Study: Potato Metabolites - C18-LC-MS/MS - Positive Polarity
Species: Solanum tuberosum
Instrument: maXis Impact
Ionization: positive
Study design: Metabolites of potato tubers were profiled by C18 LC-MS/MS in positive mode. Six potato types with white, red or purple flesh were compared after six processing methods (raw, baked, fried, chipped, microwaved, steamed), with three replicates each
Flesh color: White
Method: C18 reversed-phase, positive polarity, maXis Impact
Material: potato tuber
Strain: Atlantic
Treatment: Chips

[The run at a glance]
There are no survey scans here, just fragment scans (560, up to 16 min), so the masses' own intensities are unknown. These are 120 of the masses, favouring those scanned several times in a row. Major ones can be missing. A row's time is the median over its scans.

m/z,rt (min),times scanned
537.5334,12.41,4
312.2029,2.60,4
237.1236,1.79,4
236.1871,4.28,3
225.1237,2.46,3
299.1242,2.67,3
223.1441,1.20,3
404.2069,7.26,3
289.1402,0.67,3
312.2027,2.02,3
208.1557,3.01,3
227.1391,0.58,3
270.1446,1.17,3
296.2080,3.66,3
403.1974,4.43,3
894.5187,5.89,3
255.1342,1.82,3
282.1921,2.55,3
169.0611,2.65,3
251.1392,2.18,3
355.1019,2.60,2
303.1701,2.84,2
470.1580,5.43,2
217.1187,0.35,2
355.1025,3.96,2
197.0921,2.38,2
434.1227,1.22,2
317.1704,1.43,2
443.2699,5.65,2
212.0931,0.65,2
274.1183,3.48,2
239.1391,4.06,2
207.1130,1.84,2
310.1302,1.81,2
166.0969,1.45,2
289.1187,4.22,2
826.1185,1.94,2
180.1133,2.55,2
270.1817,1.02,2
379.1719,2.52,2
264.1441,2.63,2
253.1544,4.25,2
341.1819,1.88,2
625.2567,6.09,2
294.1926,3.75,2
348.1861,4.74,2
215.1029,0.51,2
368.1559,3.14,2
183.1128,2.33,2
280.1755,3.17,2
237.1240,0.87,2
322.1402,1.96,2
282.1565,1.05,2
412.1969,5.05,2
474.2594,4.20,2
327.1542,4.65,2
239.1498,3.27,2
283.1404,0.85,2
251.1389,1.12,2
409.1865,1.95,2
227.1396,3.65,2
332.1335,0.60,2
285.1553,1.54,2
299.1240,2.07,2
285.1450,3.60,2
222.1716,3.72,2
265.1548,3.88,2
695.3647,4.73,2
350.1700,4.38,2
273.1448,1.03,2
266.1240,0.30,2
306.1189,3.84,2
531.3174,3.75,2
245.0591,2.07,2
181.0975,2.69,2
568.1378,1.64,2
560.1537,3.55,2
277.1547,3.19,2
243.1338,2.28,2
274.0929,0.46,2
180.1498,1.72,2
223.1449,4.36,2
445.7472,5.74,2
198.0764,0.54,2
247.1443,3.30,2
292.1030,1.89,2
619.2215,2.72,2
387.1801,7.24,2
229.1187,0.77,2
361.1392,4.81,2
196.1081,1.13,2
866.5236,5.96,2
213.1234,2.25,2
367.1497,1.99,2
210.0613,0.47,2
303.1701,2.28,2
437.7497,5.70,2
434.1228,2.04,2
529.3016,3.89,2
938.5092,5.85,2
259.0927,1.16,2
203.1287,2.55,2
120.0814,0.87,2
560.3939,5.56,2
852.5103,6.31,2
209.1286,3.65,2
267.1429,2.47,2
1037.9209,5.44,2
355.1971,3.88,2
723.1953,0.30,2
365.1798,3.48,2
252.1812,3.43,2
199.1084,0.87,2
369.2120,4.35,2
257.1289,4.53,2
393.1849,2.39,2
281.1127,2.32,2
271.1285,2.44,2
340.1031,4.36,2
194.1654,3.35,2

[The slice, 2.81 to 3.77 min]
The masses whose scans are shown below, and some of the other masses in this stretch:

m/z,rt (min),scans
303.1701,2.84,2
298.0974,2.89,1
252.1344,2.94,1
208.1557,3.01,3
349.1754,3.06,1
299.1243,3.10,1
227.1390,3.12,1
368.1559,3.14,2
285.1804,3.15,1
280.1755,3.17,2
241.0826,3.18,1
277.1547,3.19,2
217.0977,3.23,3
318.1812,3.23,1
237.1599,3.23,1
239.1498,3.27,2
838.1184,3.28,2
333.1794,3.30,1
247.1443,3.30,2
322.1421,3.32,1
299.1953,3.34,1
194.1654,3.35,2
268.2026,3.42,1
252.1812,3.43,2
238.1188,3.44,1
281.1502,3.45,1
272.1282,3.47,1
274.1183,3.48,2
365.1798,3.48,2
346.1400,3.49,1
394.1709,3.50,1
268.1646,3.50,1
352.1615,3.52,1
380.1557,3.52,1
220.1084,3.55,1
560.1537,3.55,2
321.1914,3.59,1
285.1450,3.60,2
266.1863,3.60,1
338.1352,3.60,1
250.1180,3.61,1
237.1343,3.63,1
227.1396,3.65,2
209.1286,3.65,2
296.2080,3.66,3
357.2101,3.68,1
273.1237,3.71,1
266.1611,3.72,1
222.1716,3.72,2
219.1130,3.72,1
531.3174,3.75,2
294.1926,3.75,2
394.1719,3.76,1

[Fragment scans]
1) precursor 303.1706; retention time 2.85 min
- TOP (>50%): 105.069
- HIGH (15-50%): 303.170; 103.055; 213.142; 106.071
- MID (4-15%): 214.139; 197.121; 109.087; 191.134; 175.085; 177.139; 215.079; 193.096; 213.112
Ion C17H23N2O3+, likely [M+H]+ of C17H22N2O3; structure open.
Annotated peaks: m/z 303.170 C17H23N2O3+ precursor | m/z 197.121 C14H15N+• | m/z 193.096 C10H13N2O2+ (C7H10O lost) | m/z 177.139 C11H17N2+ (C6H6O3 lost) | m/z 105.069 C8H9+ (C9H14N2O3 lost) | m/z 103.055 C8H7+

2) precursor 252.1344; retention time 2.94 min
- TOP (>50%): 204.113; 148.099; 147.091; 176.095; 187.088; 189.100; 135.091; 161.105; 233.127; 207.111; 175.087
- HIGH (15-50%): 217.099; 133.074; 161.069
Best ion formula, uncertain: C12H18N3O3+.
Annotated peaks: m/z 204.113 C11H14N3O+ (CH4O2 lost) | m/z 176.095 C10H12N2O+• | m/z 175.087 C10H11N2O+ (C2H7NO2 lost) | m/z 148.099 C9H12N2+• | m/z 147.091 C9H11N2+ (C3H7NO3 lost) | m/z 135.091 C8H11N2+ (C4H7NO3 lost)

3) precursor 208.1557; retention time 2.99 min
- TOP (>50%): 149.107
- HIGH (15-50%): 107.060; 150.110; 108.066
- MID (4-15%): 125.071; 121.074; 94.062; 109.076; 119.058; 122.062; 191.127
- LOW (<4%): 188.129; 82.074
Best ion formula, uncertain: C10H18N5+. This spectrum alone may not be enough to confirm it.
Annotated peaks: m/z 149.107 C9H13N2+ (CH5N3 lost) | m/z 109.076 C6H9N2+ (C4H9N3 lost) | m/z 107.060 C6H7N2+ (C4H11N3 lost)

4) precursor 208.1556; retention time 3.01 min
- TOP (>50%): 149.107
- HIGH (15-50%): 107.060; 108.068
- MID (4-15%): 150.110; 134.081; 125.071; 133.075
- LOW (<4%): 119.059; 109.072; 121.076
Ion C10H18N5+, likely [M+H]+ of C10H17N5; structure open.
Annotated peaks: m/z 149.107 C9H13N2+ (CH5N3 lost) | m/z 133.075 C8H9N2+ (C2H9N3 lost) | m/z 108.068 C6H8N2+• | m/z 107.060 C6H7N2+ (C4H11N3 lost)

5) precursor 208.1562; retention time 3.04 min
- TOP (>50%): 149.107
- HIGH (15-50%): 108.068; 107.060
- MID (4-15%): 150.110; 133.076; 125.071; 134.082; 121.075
Ion C10H18N5+, likely [M+H]+ of C10H17N5; structure open.
Annotated peaks: m/z 149.107 C9H13N2+ (CH5N3 lost) | m/z 133.076 C8H9N2+ (C2H9N3 lost) | m/z 121.075 C7H9N2+ (C3H9N3 lost) | m/z 108.068 C6H8N2+• | m/z 107.060 C6H7N2+ (C4H11N3 lost)

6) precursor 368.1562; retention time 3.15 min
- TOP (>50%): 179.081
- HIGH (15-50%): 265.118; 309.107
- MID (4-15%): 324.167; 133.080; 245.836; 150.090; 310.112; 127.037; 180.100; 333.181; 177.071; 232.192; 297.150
Neutral losses: CO2 to 324.167.

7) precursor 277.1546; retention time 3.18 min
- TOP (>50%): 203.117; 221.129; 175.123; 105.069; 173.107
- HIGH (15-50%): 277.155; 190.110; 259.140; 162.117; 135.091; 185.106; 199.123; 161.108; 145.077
Ion C15H21N2O3+, likely [M+H]+ of C15H20N2O3; structure open.
Annotated peaks: m/z 277.155 C15H21N2O3+ precursor | m/z 221.129 C12H17N2O2+ (C3H4O lost) | m/z 203.117 C12H15N2O+ (C3H6O2 lost) | m/z 199.123 C13H15N2+ (C2H6O3 lost) | m/z 190.110 C11H14N2O+• | m/z 185.106 C12H13N2+ (C3H8O3 lost) | m/z 175.123 C11H15N2+ (C4H6O3 lost) | m/z 173.107 C11H13N2+ (C4H8O3 lost) | m/z 161.108 C10H13N2+ (C5H8O3 lost) | m/z 145.077 C9H9N2+ (C6H12O3 lost) | m/z 135.091 C8H11N2+ (C7H10O3 lost) | m/z 105.069 C8H9+ (C7H12N2O3 lost)

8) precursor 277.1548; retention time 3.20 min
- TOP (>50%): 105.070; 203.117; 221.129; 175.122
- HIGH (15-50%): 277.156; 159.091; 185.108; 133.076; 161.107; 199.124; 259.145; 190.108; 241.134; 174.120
Best ion formula, uncertain: C15H21N2O3+.
Annotated peaks: m/z 277.156 C15H21N2O3+ precursor | m/z 259.145 C15H19N2O2+ (H2O lost) | m/z 241.134 C15H17N2O+ (2 H2O lost) | m/z 221.129 C12H17N2O2+ (C3H4O lost) | m/z 203.117 C12H15N2O+ (C3H6O2 lost) | m/z 199.124 C13H15N2+ (C2H6O3 lost) | m/z 185.108 C12H13N2+ (C3H8O3 lost) | m/z 175.122 C11H15N2+ (C4H6O3 lost) | m/z 161.107 C10H13N2+ (C5H8O3 lost) | m/z 159.091 C10H11N2+ (C5H10O3 lost) | m/z 133.076 C8H9N2+ (C7H12O3 lost) | m/z 105.070 C8H9+ (C7H12N2O3 lost)

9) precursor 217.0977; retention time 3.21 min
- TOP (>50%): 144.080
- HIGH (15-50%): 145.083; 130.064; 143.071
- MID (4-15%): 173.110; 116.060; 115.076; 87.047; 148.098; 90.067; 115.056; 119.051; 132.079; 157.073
Ion C12H13N2O2+, likely [M+H]+ of C12H12N2O2; structure open. Class: Indoles and derivatives.
Chance of each structure for C12H12N2O2 [M+H]+: N-[2-(1H-indol-3-yl)ethyl]-2-oxoacetamide, O=CC(=O)NCCc1c[nH]c2ccccc12 0.10 | not listed 0.90
Annotated peaks: m/z 144.080 C10H10N+ (C2H3NO2 lost) | m/z 130.064 C9H8N+ (C3H5NO2 lost)

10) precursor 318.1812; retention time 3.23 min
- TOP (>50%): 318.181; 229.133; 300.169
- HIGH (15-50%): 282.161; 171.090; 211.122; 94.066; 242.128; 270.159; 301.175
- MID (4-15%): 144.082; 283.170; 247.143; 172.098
Best ion formula, uncertain: C17H24N3O3+.
Annotated peaks: m/z 318.181 C17H24N3O3+ precursor | m/z 300.169 C17H22N3O2+ (H2O lost) | m/z 283.170 C17H21N3O+• | m/z 282.161 C17H20N3O+ (2 H2O lost) | m/z 270.159 C16H20N3O+ (CH4O2 lost) | m/z 247.143 C14H19N2O2+ (C3H5NO lost) | m/z 242.128 C14H16N3O+ (C3H8O2 lost) | m/z 229.133 C14H17N2O+ (C3H7NO2 lost) | m/z 211.122 C14H15N2+ (C3H9NO3 lost) | m/z 172.098 C11H12N2+• | m/z 94.066 C6H8N+

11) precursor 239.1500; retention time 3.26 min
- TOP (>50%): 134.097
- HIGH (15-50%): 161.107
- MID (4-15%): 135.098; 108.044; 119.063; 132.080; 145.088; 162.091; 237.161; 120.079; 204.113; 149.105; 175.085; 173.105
Best ion formula, uncertain: C11H19N4O2+. This spectrum alone may not be enough to confirm it.
Annotated peaks: m/z 204.113 C11H14N3O+ (H2O + NH3 lost) | m/z 175.085 C10H11N2O+ | m/z 162.091 C10H12NO+ (CH7N3O lost) | m/z 161.107 C10H13N2+ (CH6N2O2 lost) | m/z 134.097 C9H12N+ (C2H7N3O2 lost) | m/z 132.080 C9H10N+ (C2H9N3O2 lost) | m/z 108.044 C6H6NO+ (C5H13N3O lost)

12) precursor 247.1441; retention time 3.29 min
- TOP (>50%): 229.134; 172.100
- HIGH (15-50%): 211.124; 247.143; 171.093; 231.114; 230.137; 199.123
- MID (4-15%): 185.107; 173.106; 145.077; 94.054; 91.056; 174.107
Best ion formula, uncertain: C14H19N2O2+.
Annotated peaks: m/z 247.143 C14H19N2O2+ precursor | m/z 231.114 C13H15N2O2+ (CH4 lost) | m/z 229.134 C14H17N2O+ (H2O lost) | m/z 211.124 C14H15N2+ (2 H2O lost) | m/z 199.123 C13H15N2+ (CH4O2 lost) | m/z 185.107 C12H13N2+ (C2H6O2 lost) | m/z 172.100 C11H12N2+• | m/z 145.077 C9H9N2+ (C5H10O2 lost) | m/z 94.054 C5H6N2+•

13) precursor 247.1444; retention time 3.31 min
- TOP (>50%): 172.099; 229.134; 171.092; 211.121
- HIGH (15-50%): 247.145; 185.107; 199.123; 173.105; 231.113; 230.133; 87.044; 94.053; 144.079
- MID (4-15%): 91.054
Best ion formula, uncertain: C14H19N2O2+.
Annotated peaks: m/z 247.145 C14H19N2O2+ precursor | m/z 231.113 C13H15N2O2+ (CH4 lost) | m/z 229.134 C14H17N2O+ (H2O lost) | m/z 211.121 C14H15N2+ (2 H2O lost) | m/z 199.123 C13H15N2+ (CH4O2 lost) | m/z 185.107 C12H13N2+ (C2H6O2 lost) | m/z 172.099 C11H12N2+• | m/z 171.092 C11H11N2+ (C3H8O2 lost) | m/z 94.053 C5H6N2+• | m/z 91.054 C7H7+ (C7H12N2O2 lost) | m/z 87.044 C4H7O2+ (C10H12N2 lost)

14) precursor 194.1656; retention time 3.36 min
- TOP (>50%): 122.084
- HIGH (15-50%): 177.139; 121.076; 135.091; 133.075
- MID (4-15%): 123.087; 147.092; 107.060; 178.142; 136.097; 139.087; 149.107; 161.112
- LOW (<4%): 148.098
Ion C11H20N3+, likely [M+H]+ of C11H19N3; structure open.
Annotated peaks: m/z 177.139 C11H17N2+ (NH3 lost) | m/z 149.107 C9H13N2+ (C2H7N lost) | m/z 135.091 C8H11N2+ (C3H9N lost) | m/z 122.084 C7H10N2+• | m/z 121.076 C7H9N2+ (C4H11N lost) | m/z 107.060 C6H7N2+ (C5H13N lost)

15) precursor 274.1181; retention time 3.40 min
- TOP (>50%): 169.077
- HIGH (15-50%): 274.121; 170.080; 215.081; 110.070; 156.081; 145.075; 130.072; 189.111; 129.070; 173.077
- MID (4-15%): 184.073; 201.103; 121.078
Ion C14H16N3O3+, likely [M+H]+ of C14H15N3O3; structure open. This scan alone may not settle the call.
Chance of each structure for C14H15N3O3 [M+H]+: NC(=O)CC1NC(C(=O)O)Cc2c1[nH]c1ccccc21 (in silico) 0.14 | not listed 0.86
Annotated peaks: m/z 274.121 C14H16N3O3+ precursor | m/z 215.081 C12H11N2O2+ (C2H5NO lost) | m/z 201.103 C12H13N2O+ (C2H3NO2 lost) | m/z 169.077 C11H9N2+ (C3H7NO3 lost) | m/z 156.081 C11H10N+ (C3H6N2O3 lost) | m/z 145.075 C9H9N2+ (C5H7NO3 lost) | m/z 129.070 C10H9+ (C4H7N3O3 lost)

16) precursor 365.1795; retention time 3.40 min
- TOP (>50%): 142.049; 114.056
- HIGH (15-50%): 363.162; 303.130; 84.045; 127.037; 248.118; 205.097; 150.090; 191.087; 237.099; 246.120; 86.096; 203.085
Low-mass fragments fit 114.056 C5H8NO2+, 86.096 C5H12N+, 84.045 C4H6NO+. Commonly read as 86.096 (leucine or isoleucine immonium), 84.045 (glutamate or glutamine fragment), though other structures fit.

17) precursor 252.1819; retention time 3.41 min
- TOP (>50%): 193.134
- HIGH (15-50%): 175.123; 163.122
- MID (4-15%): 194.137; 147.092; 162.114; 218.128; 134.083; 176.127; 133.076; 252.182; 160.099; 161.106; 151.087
Ion C12H22N5O+, likely [M+H]+ of C12H21N5O; structure open.
Annotated peaks: m/z 252.182 C12H22N5O+ precursor | m/z 193.134 C11H17N2O+ (CH5N3 lost) | m/z 175.123 C11H15N2+ (CH7N3O lost) | m/z 163.122 C10H15N2+ (C2H7N3O lost) | m/z 161.106 C10H13N2+ (C2H9N3O lost) | m/z 151.087 C8H11N2O+ (C4H11N3 lost) | m/z 147.092 C9H11N2+ (C3H11N3O lost) | m/z 133.076 C8H9N2+ (C4H13N3O lost)

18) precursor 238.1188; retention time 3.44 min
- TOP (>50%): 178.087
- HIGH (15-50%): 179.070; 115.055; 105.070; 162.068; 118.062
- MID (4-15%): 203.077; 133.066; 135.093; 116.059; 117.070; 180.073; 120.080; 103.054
Formula candidates: C11H16N3O3+, score 0.38. Low-mass fragments fit 120.080 C8H10N+, 117.070 C9H9+, 105.070 C8H9+, 103.054 C8H7+.

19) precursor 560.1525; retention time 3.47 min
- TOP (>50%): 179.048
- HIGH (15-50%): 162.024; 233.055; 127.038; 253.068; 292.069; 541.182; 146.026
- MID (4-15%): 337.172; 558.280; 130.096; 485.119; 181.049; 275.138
Neutral losses: C2H5NO2 to 485.119. Low-mass fragments fit 130.096 C5H12N3O+.

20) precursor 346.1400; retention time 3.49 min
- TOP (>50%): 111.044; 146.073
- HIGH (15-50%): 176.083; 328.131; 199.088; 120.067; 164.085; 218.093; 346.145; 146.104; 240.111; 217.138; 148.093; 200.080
Best ion formula, uncertain: C17H20N3O5+.
Annotated peaks: m/z 328.131 C17H18N3O4+ (H2O lost) | m/z 240.111 C11H16N2O4+• | m/z 218.093 C11H12N3O2+ (C6H8O3 lost) | m/z 200.080 C11H10N3O+ (C6H10O4 lost) | m/z 199.088 C12H11N2O+ (C5H9NO4 lost) | m/z 176.083 C11H12O2+• | m/z 146.073 C10H10O+• | m/z 120.067 C4H10NO3+ | m/z 111.044 C6H7O2+

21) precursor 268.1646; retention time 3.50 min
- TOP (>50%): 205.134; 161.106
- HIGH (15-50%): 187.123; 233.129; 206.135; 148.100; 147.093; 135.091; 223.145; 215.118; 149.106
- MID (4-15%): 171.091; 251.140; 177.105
Best ion formula, uncertain: C13H22N3O3+.
Annotated peaks: m/z 251.140 C13H19N2O3+ (NH3 lost) | m/z 233.129 C13H17N2O2+ (H2O + NH3 lost) | m/z 223.145 C12H19N2O2+ (CH3NO lost) | m/z 215.118 C13H15N2O+ (2 H2O + NH3 lost) | m/z 205.134 C12H17N2O+ (CH5NO2 lost) | m/z 187.123 C12H15N2+ | m/z 171.091 C11H11N2+ | m/z 161.106 C10H13N2+ (C3H9NO3 lost) | m/z 148.100 C9H12N2+• | m/z 147.093 C9H11N2+ (C4H11NO3 lost) | m/z 135.091 C8H11N2+ (C5H11NO3 lost)

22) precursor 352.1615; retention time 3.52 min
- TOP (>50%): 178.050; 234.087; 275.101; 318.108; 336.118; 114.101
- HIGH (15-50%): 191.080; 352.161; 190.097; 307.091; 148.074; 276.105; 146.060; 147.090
No annotation.

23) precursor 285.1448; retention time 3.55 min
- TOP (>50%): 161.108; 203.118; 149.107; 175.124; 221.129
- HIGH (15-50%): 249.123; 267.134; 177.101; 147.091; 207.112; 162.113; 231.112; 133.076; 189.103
Ion C13H21N2O5+, likely [M+H]+ of C13H20N2O5; structure open.
Annotated peaks: m/z 267.134 C13H19N2O4+ (H2O lost) | m/z 249.123 C13H17N2O3+ (2 H2O lost) | m/z 231.112 C13H15N2O2+ (3 H2O lost) | m/z 221.129 C12H17N2O2+ (CH2O2 + H2O lost) | m/z 207.112 C11H15N2O2+ (C2H6O3 lost) | m/z 203.118 C12H15N2O+ | m/z 189.103 C11H13N2O+ | m/z 177.101 C10H13N2O+ (C3H8O4 lost) | m/z 175.124 C11H15N2+ (C2H6O5 lost) | m/z 161.108 C10H13N2+ (C3H8O5 lost) | m/z 149.107 C9H13N2+ (C4H8O5 lost) | m/z 147.091 C9H11N2+ (C4H10O5 lost) | m/z 133.076 C8H9N2+ (C5H12O5 lost)

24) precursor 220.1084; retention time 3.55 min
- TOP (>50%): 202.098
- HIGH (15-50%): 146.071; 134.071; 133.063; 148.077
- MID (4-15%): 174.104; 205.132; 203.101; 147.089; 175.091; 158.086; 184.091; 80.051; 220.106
Ion C11H14N3O2+, likely [M+H]+ of C11H13N3O2; structure open.
Annotated peaks: m/z 220.106 C11H14N3O2+ precursor | m/z 202.098 C11H12N3O+ (H2O lost) | m/z 174.104 C10H12N3+ (CH2O2 lost) | m/z 148.077 C9H10NO+ (C2H4N2O lost) | m/z 146.071 C8H8N3+ (C3H6O2 lost) | m/z 134.071 C7H8N3+ (C4H6O2 lost) | m/z 133.063 C7H7N3+•

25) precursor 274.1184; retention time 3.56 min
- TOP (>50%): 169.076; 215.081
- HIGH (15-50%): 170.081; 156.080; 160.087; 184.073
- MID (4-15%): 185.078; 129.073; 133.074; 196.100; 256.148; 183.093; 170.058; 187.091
Ion C14H16N3O3+, likely [M+H]+ of C14H15N3O3; structure open.
Chance of each structure for C14H15N3O3 [M+H]+: NC(=O)CC1NC(C(=O)O)Cc2c1[nH]c1ccccc21 (in silico) 0.20 | not listed 0.80
Annotated peaks: m/z 215.081 C12H11N2O2+ (C2H5NO lost) | m/z 185.078 C7H11N3O3+• | m/z 169.076 C11H9N2+ (C3H7NO3 lost) | m/z 160.087 C9H10N3+ (C5H6O3 lost) | m/z 156.080 C11H10N+ (C3H6N2O3 lost)

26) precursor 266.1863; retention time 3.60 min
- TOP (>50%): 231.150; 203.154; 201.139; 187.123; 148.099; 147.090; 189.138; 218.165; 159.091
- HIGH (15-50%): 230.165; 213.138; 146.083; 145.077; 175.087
Best ion formula, uncertain: C14H24N3O2+.
Annotated peaks: m/z 231.150 C14H19N2O+ (H2O + NH3 lost) | m/z 230.165 C14H20N3+ (2 H2O lost) | m/z 218.165 C13H20N3+ (CH4O2 lost) | m/z 213.138 C14H17N2+ (2 H2O + NH3 lost) | m/z 203.154 C13H19N2+ (CH5NO2 lost) | m/z 201.139 C13H17N2+ | m/z 189.138 C12H17N2+ (C2H7NO2 lost) | m/z 187.123 C12H15N2+ | m/z 148.099 C9H12N2+• | m/z 146.083 C9H10N2+• | m/z 145.077 C9H9N2+

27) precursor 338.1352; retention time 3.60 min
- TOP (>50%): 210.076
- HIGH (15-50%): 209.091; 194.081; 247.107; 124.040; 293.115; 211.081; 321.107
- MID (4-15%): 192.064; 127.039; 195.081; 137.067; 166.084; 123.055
Ion formula C15H20N3O6+; adduct and structure open. Class: Carboxylic acids and derivatives.
Annotated peaks: m/z 321.107 C15H17N2O6+ (NH3 lost) | m/z 293.115 C14H17N2O5+ (CH3NO lost) | m/z 247.107 C13H15N2O3+ (C2H5NO3 lost) | m/z 210.076 C10H12NO4+ (C5H8N2O2 lost) | m/z 209.091 C10H13N2O3+ (C5H7NO3 lost) | m/z 195.081 C14H11O+ | m/z 194.081 C10H12NO3+ (C5H8N2O3 lost) | m/z 192.064 C10H10NO3+ (C5H10N2O3 lost) | m/z 127.039 C6H7O3+ | m/z 124.040 C6H6NO2+ | m/z 123.055 C6H7N2O+

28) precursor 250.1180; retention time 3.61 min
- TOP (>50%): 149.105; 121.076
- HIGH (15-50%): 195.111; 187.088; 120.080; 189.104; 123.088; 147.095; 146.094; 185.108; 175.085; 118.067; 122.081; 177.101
Best ion formula, uncertain: C12H16N3O3+. This scan alone may not settle the call.

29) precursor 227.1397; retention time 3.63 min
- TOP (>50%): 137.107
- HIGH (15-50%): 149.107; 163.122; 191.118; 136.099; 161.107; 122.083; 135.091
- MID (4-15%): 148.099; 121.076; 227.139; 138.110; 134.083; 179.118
Ion C11H19N2O3+, likely [M+H]+ of C11H18N2O3; structure open. Class: Diazines.
Annotated peaks: m/z 227.139 C11H19N2O3+ precursor | m/z 191.118 C11H15N2O+ (2 H2O lost) | m/z 179.118 C10H15N2O+ (CH4O2 lost) | m/z 163.122 C10H15N2+ (CH2O2 + H2O lost) | m/z 161.107 C10H13N2+ | m/z 149.107 C9H13N2+ (C2H6O3 lost) | m/z 148.099 C9H12N2+• | m/z 137.107 C8H13N2+ (C3H6O3 lost) | m/z 136.099 C8H12N2+• | m/z 135.091 C8H11N2+ (C3H8O3 lost) | m/z 122.083 C7H10N2+• | m/z 121.076 C7H9N2+ (C4H10O3 lost)

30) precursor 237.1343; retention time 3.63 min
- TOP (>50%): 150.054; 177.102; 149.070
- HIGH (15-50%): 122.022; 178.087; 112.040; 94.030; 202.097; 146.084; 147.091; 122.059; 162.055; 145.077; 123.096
Best ion formula, uncertain: C11H17N4O2+. This ion alone may not settle the call.
Annotated peaks: m/z 202.097 C11H12N3O+ (H2O + NH3 lost) | m/z 178.087 C10H12NO2+ (CH5N3 lost) | m/z 177.102 C10H13N2O+ (CH4N2O lost) | m/z 162.055 C9H8NO2+ (C2H9N3 lost) | m/z 149.070 C8H9N2O+ (C3H8N2O lost) | m/z 147.091 C9H11N2+ (C2H6N2O2 lost) | m/z 146.084 C9H10N2+• | m/z 145.077 C9H9N2+ (C2H8N2O2 lost) | m/z 122.059 C7H8NO+ (C4H9N3O lost) | m/z 122.022 C4H2N4O+• | m/z 112.040 C5H6NO2+ (C6H11N3 lost) | m/z 94.030 C5H4NO+ (C6H13N3O lost)

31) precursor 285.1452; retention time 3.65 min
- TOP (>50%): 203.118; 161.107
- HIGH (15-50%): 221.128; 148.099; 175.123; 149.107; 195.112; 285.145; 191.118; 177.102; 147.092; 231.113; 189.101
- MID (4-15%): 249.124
Ion C13H21N2O5+, likely [M+H]+ of C13H20N2O5; structure open.
Annotated peaks: m/z 285.145 C13H21N2O5+ precursor | m/z 249.124 C13H17N2O3+ (2 H2O lost) | m/z 231.113 C13H15N2O2+ (3 H2O lost) | m/z 221.128 C12H17N2O2+ (CH2O2 + H2O lost) | m/z 203.118 C12H15N2O+ | m/z 195.112 C10H15N2O2+ (C3H6O3 lost) | m/z 191.118 C11H15N2O+ (C2H6O4 lost) | m/z 189.101 C11H13N2O+ | m/z 177.102 C10H13N2O+ (C3H8O4 lost) | m/z 175.123 C11H15N2+ (C2H6O5 lost) | m/z 161.107 C10H13N2+ (C3H8O5 lost) | m/z 149.107 C9H13N2+ (C4H8O5 lost) | m/z 148.099 C9H12N2+• | m/z 147.092 C9H11N2+ (C4H10O5 lost)

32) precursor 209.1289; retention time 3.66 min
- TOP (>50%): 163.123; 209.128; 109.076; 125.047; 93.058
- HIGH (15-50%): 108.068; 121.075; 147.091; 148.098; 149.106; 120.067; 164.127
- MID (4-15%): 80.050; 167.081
Elutes with scan 29, and together they fit one molecule, C11H18N2O3, as [M+H]+ there and [M+H-H2O]+ here. The ion is then C11H17N2O2+.
Annotated peaks: m/z 209.128 C11H17N2O2+ precursor | m/z 167.081 C8H11N2O2+ (C3H6 lost) | m/z 163.123 C10H15N2+ (CH2O2 lost) | m/z 149.106 C9H13N2+ (C2H4O2 lost) | m/z 148.098 C9H12N2+• | m/z 147.091 C9H11N2+ (C2H6O2 lost) | m/z 125.047 C6H7NO2+• | m/z 121.075 C7H9N2+ (C4H8O2 lost) | m/z 120.067 C7H8N2+• | m/z 109.076 C6H9N2+ (C5H8O2 lost) | m/z 108.068 C6H8N2+• | m/z 93.058 C6H7N+• | m/z 80.050 C5H6N+ (C6H11NO2 lost)

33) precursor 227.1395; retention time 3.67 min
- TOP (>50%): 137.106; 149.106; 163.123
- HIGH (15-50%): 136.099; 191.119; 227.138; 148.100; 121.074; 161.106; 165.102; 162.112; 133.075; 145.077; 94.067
Ion C11H19N2O3+, likely [M+H]+ of C11H18N2O3; structure open. Class: Diazines.
Annotated peaks: m/z 227.138 C11H19N2O3+ precursor | m/z 191.119 C11H15N2O+ (2 H2O lost) | m/z 165.102 C9H13N2O+ (C2H6O2 lost) | m/z 163.123 C10H15N2+ (CH2O2 + H2O lost) | m/z 162.112 C7H16NO3+ (C4H3N lost) | m/z 149.106 C9H13N2+ (C2H6O3 lost) | m/z 148.100 C9H12N2+• | m/z 145.077 C9H9N2+ | m/z 137.106 C8H13N2+ (C3H6O3 lost) | m/z 136.099 C8H12N2+• | m/z 133.075 C8H9N2+

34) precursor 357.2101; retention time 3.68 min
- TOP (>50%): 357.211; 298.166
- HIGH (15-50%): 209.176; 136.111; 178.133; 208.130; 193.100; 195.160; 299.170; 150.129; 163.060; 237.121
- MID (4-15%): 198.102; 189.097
Low-mass fragments fit 150.129 C10H16N+.

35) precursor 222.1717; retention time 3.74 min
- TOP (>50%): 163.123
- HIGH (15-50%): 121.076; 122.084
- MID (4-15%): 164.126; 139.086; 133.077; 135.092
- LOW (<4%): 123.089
Ion C11H20N5+, likely [M+H]+ of C11H19N5; structure open. Class: Diazines.
Annotated peaks: m/z 163.123 C10H15N2+ (CH5N3 lost) | m/z 135.092 C8H11N2+ (C3H9N3 lost) | m/z 133.077 C8H9N2+ (C3H11N3 lost) | m/z 122.084 C7H10N2+• | m/z 121.076 C7H9N2+ (C4H11N3 lost)

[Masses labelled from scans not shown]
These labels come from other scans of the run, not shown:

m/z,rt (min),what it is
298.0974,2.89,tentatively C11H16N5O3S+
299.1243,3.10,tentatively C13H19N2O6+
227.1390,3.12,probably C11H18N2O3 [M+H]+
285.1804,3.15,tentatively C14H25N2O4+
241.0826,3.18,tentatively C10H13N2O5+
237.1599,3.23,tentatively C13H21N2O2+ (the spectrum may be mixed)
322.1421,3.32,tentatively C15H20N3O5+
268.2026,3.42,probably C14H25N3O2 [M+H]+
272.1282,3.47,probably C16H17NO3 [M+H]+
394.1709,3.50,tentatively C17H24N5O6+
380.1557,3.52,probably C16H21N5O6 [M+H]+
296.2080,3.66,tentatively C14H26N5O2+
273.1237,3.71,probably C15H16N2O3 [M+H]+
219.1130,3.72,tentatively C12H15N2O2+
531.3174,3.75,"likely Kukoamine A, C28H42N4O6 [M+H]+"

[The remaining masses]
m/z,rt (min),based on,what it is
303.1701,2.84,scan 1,probably C17H22N2O3 [M+H]+
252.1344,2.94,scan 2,tentatively C12H18N3O3+
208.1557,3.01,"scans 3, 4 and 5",probably C10H17N5 [M+H]+
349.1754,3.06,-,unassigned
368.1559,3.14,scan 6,unassigned
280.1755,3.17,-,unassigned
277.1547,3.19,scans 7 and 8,probably C15H20N2O3 [M+H]+
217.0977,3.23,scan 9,probably C12H12N2O2 [M+H]+
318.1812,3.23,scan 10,tentatively C17H24N3O3+
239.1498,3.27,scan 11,tentatively C11H19N4O2+
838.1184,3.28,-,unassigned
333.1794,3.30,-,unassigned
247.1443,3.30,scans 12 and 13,tentatively C14H19N2O2+
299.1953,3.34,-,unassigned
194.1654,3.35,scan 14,probably C11H19N3 [M+H]+
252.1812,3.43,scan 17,probably C12H21N5O [M+H]+
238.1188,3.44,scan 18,unassigned
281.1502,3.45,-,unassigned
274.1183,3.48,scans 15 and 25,probably C14H15N3O3 [M+H]+
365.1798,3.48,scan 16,unassigned
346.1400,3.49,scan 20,tentatively C17H20N3O5+
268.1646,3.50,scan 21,tentatively C13H22N3O3+
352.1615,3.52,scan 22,unassigned
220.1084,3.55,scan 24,probably C11H13N3O2 [M+H]+
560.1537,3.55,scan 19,unassigned
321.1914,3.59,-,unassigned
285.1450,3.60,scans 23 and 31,probably C13H20N2O5 [M+H]+
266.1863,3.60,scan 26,tentatively C14H24N3O2+
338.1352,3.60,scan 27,C15H20N3O6+
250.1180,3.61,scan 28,tentatively C12H16N3O3+
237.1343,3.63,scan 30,tentatively C11H17N4O2+
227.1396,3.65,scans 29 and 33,probably C11H18N2O3 [M+H]+
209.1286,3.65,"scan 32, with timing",probably [M+H-H2O]+ of the molecule that gives 227.1396 (C11H18N2O3)
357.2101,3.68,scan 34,unassigned
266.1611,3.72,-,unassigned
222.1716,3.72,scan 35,probably C11H19N5 [M+H]+
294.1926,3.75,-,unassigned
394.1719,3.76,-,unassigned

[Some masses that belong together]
- At 3.65 min, 2 masses probably come from one molecule, C11H18N2O3: 227.1396 [M+H]+ and 209.1286 [M+H-H2O]+.